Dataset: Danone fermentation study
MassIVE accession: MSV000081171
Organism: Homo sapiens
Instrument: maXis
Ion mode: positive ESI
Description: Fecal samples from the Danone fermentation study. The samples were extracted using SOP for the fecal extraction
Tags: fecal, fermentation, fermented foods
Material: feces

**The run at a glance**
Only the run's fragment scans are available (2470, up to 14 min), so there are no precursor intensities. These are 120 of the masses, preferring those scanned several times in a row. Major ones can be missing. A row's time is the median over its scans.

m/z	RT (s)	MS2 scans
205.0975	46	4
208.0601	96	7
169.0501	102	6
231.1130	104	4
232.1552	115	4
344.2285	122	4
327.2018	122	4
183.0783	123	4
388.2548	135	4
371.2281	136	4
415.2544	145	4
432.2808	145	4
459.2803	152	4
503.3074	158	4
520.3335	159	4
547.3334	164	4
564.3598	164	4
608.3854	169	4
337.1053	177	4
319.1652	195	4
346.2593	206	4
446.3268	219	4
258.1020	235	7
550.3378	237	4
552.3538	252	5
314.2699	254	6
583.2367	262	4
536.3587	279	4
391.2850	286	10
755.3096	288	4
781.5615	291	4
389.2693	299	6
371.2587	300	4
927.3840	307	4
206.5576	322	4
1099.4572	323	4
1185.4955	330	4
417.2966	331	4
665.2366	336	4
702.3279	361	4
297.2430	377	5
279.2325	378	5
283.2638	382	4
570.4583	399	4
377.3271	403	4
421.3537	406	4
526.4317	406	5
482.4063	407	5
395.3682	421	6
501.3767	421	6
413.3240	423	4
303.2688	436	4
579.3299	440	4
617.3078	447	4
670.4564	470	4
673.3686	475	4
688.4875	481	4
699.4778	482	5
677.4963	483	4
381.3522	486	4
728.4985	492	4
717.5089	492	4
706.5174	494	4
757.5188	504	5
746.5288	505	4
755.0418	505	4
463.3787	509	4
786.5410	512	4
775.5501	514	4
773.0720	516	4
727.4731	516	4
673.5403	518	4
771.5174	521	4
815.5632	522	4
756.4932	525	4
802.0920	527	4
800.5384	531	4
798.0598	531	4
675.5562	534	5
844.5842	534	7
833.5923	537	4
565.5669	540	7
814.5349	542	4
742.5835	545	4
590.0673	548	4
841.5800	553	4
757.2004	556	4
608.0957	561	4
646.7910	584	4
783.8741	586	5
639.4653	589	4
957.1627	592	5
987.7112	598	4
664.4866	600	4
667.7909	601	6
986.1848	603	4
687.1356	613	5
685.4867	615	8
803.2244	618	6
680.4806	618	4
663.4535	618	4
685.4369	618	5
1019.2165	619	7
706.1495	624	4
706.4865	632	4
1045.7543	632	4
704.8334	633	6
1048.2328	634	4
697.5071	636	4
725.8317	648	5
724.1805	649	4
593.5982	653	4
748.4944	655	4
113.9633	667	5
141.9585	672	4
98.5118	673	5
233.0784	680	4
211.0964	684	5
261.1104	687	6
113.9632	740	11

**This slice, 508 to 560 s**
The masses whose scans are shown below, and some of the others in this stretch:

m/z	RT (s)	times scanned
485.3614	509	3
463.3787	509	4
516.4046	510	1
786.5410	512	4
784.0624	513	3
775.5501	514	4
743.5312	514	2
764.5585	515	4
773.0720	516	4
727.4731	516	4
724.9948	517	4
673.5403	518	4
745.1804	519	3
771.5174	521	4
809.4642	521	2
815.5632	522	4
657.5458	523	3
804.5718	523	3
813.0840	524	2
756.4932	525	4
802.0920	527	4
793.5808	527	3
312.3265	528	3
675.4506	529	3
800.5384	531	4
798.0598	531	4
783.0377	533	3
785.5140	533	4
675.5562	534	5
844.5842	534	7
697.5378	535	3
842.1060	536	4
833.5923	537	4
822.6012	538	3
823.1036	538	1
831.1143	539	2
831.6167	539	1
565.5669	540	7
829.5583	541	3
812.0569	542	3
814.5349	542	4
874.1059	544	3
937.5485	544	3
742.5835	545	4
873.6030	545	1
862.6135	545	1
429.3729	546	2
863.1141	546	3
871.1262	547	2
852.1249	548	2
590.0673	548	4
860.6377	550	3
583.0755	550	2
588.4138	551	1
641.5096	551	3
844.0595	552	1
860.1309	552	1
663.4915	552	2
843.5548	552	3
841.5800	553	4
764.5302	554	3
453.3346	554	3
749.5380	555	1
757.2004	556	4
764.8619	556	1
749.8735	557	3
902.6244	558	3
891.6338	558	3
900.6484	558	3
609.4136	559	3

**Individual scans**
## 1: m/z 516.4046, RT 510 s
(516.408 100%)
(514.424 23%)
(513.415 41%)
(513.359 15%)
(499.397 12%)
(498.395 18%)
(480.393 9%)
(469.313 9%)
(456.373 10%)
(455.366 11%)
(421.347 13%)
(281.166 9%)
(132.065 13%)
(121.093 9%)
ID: Small ions: 132.065 C5H10NO3+.

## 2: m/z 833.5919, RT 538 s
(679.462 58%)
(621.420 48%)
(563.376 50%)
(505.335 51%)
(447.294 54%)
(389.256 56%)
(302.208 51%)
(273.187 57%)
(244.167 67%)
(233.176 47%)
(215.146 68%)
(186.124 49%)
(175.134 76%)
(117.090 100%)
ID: No annotation.

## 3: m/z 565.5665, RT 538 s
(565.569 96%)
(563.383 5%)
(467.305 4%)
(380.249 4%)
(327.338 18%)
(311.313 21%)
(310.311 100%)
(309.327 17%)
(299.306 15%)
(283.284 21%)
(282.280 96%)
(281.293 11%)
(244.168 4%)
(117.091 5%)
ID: Likely N-[2-(hexadecanoylamino)ethyl]octadecanamide, CCCCCCCCCCCCCCCCCC(=O)NCCNC(=O)CCCCCCCCCCCCCCC or a close isomer (C36H72N2O2, [M+H]+). Estimated probability 0.72.
Peak formulas, by exact mass:
- 117.091: C6H13O2+
- 282.280: C18H36NO+
- 299.306: C18H39N2O+
- 309.327: C20H41N2+
- 310.311: C20H40NO+
- 327.338: C20H43N2O+
- 565.569: precursor

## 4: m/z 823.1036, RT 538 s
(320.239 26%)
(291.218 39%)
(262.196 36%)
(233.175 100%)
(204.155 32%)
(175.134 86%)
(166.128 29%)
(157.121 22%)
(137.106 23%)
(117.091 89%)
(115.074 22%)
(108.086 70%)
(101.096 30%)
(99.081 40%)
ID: Small ions: 117.091 C6H13O2+, 101.096 C6H13O+, 99.081 C6H11O+.

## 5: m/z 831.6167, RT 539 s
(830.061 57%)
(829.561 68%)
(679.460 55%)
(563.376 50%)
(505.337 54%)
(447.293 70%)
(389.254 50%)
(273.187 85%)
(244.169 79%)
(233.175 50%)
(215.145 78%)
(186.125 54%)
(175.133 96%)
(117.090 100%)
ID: No annotation.

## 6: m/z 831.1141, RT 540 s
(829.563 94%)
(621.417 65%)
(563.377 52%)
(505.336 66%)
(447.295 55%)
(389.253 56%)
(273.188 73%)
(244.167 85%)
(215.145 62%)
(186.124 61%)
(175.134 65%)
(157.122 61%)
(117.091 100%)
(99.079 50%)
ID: Small ions: 117.091 C6H13O2+.

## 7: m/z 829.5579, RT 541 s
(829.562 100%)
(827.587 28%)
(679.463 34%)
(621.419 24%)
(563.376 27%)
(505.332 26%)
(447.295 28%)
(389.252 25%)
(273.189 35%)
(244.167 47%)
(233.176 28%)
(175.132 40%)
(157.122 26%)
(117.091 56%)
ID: Small ions: 157.122 C9H17O2+, 117.091 C6H13O2+.

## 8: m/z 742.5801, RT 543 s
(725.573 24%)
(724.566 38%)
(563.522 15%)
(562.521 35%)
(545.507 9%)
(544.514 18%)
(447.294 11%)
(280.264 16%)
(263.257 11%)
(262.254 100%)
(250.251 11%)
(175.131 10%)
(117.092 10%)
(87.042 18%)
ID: Composition C42H80NO9+; not identified further. A better scan would help confirm this.

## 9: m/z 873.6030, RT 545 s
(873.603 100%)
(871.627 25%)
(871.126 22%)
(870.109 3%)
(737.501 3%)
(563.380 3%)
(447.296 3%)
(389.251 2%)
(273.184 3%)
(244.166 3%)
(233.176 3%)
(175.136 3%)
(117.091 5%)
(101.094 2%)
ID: Small ions: 117.091 C6H13O2+.

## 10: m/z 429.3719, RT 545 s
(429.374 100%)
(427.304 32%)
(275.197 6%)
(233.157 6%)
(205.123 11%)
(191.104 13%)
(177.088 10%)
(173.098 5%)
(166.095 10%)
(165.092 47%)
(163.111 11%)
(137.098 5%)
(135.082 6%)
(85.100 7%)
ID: Ion formula probably C29H49O2+.

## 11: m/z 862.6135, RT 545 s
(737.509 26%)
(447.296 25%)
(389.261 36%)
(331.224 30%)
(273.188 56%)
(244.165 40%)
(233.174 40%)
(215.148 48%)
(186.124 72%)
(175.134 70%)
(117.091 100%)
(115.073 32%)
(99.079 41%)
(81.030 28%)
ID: Small ions: 117.091 C6H13O2+.

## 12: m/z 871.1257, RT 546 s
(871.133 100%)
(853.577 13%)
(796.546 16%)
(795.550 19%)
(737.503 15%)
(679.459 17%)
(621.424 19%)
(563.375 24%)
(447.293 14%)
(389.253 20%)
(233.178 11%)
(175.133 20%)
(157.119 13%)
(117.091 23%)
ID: Small ions: 117.091 C6H13O2+.

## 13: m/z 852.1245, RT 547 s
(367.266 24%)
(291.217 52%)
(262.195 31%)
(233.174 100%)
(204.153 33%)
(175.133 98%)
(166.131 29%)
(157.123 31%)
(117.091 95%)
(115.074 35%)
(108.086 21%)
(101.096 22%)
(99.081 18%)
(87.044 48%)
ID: Small ions: 117.091 C6H13O2+, 101.096 C6H13O+, 99.081 C6H11O+, 87.044 C4H7O2+.

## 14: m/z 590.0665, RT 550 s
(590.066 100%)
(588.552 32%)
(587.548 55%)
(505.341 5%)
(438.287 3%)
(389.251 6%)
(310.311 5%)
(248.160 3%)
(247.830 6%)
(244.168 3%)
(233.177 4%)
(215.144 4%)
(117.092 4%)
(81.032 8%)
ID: Likely inorganic or metal-containing ion. Estimated probability 0.80.

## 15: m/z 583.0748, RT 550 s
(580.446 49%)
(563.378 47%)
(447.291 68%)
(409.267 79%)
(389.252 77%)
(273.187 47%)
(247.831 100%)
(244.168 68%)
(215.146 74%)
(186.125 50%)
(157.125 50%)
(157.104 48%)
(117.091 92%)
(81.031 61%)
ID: Small ions: 117.091 C6H13O2+.

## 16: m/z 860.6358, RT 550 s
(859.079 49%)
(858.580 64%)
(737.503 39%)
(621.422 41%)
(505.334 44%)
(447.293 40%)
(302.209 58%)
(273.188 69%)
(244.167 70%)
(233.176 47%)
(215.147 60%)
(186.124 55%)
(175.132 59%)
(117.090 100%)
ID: Unknown.

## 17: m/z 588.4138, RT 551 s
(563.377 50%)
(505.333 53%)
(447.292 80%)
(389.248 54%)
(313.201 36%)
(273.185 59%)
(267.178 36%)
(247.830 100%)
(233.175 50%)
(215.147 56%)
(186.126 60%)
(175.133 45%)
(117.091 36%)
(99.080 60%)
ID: Small ions: 117.091 C6H13O2+, 99.080 C6H11O+.

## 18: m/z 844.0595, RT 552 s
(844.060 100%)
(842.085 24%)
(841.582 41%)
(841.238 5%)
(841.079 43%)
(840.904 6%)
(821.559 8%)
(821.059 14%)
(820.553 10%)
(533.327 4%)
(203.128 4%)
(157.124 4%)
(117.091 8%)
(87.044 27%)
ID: Small ions: 117.091 C6H13O2+, 87.044 C4H7O2+.

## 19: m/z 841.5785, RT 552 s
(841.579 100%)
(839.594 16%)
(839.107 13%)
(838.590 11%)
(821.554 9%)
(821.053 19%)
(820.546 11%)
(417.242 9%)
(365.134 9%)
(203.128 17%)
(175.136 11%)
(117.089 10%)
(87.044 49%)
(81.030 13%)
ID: Small ions: 87.044 C4H7O2+.

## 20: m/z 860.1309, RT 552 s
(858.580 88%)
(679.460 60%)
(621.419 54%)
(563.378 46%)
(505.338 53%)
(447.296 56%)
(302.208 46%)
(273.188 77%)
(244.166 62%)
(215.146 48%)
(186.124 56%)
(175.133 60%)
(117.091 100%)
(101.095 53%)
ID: Small ions: 117.091 C6H13O2+.

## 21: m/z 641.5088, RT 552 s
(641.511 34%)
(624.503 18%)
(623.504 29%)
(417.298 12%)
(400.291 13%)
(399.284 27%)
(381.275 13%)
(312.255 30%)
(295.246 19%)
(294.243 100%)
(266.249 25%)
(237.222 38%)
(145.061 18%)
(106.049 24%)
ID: C36H69N2O7+; most likely C36H68N2O7 as [M+H]+. No structure assigned. Estimated probability 0.99. Class: Carboxylic acids and derivatives.
Peak formulas, by exact mass:
- 106.049: C3H8NO3+
- 145.061: C5H9N2O3+
- 237.222: C16H29O+
- 294.243: C18H32NO2+
- 312.255: C21H32N2+•
- 381.275: C21H37N2O4+
- 399.284: C21H39N2O5+
- 641.511: precursor
Possible structures for C36H68N2O7 [M+H]+ (probability):
- Topostin D (D640), CCCCCCCCCCCCCC(CC(=O)NCC(=O)NC(CO)C(=O)O)OC(=O)CCCCCCCCCCCC(C)C, p=0.14
- CC(C)CCCCCCCCCCCC(=O)OC(CCCCCCCCCCC(C)C)CC(=O)NCC(=O)NC(CO)C(=O)O, p=0.14
- NAGlySer 15:0/16:0, CCCCCCCCCCCCCCC(=O)OC(CCCCCCCC)CCCCCCC(=O)NCC(=O)NC(CO)C(=O)O, p=0.04
- none of these, p=0.68

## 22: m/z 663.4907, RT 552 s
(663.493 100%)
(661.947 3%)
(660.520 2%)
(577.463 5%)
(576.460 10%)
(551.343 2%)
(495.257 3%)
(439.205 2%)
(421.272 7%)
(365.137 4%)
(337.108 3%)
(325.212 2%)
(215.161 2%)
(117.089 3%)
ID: Comes out with scan 21, and together they fit one molecule, C36H68N2O7, as [M+H]+ there and [M+Na]+ here. The ion is then C36H68N2NaO7+.

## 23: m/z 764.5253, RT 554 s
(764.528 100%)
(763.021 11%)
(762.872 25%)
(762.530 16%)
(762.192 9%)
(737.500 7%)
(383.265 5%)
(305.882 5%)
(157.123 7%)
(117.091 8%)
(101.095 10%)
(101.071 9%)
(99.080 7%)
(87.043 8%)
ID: Small ions: 117.091 C6H13O2+, 101.071 C4H9N2O+, 99.080 C6H11O+.

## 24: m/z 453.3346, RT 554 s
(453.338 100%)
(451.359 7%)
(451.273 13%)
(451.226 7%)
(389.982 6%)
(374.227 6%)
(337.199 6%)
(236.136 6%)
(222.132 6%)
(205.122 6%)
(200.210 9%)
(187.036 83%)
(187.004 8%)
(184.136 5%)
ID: Ion formula probably C30H45O3+. A better scan would help confirm this.

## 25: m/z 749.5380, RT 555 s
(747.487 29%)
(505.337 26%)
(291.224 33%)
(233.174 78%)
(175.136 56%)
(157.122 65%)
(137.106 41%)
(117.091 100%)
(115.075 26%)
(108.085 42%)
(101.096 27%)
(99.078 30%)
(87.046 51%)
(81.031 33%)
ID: Small ions: 117.091 C6H13O2+, 115.075 C6H11O2+, 101.096 C6H13O+.

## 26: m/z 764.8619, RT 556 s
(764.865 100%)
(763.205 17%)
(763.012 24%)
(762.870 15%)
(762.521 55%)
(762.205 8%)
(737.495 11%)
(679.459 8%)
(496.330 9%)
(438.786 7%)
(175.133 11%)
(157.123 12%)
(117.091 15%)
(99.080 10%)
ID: Small ions: 117.091 C6H13O2+.

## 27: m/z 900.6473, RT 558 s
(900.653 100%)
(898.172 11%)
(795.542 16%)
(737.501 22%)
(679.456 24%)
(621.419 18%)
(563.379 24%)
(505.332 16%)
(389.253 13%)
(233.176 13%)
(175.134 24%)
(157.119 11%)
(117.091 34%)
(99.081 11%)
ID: Small ions: 117.091 C6H13O2+.

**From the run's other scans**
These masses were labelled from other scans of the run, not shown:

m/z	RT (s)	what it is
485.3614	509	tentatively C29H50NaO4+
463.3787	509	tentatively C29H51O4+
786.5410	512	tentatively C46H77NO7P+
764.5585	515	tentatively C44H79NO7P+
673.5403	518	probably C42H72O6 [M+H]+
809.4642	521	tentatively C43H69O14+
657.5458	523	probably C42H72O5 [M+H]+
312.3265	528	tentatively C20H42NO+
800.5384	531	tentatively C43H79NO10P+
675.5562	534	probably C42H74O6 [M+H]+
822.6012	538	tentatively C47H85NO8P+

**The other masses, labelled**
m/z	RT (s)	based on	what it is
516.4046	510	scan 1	unknown
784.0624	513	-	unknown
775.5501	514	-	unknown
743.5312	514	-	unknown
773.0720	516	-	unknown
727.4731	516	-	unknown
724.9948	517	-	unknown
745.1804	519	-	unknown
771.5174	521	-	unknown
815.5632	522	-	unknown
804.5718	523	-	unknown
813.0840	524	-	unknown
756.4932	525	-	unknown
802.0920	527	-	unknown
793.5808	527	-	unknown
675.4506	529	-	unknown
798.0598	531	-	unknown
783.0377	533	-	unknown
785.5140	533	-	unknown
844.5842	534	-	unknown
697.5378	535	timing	probably [M+Na]+ of the molecule that gives 675.5562 (C42H74O6)
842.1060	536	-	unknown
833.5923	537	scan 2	unknown
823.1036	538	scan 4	unknown
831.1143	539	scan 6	unknown
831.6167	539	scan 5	unknown
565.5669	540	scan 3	likely N-[2-(hexadecanoylamino)ethyl]octadecanamide or an isomer, C36H72N2O2 [M+H]+, usually a lab contaminant
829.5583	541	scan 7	unknown
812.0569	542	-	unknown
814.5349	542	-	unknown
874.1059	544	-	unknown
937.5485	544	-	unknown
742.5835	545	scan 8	probably C42H80NO9+
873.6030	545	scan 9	unknown
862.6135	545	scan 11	unknown
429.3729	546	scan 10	tentatively C29H49O2+
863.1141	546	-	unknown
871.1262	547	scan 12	unknown
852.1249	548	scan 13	unknown
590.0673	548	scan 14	probably an inorganic or metal-containing ion
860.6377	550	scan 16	unknown
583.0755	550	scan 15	unknown
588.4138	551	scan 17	unknown
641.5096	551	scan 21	probably C36H68N2O7 [M+H]+
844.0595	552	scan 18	unknown
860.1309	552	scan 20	unknown
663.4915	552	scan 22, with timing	probably [M+Na]+ of the molecule that gives 641.5096 (C36H68N2O7)
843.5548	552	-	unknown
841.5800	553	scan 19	unknown
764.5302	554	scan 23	unknown
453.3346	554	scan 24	tentatively C30H45O3+
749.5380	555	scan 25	unknown
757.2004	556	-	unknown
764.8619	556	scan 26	unknown
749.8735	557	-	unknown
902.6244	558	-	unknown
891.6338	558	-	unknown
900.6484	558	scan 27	unknown
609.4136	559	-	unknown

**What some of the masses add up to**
- At 534 s, 2 masses probably come from one molecule, C42H74O6: 675.5562 [M+H]+ and 697.5378 [M+Na]+.
- At 551 s, 2 masses probably come from one molecule, C36H68N2O7: 641.5096 [M+H]+ and 663.4915 [M+Na]+.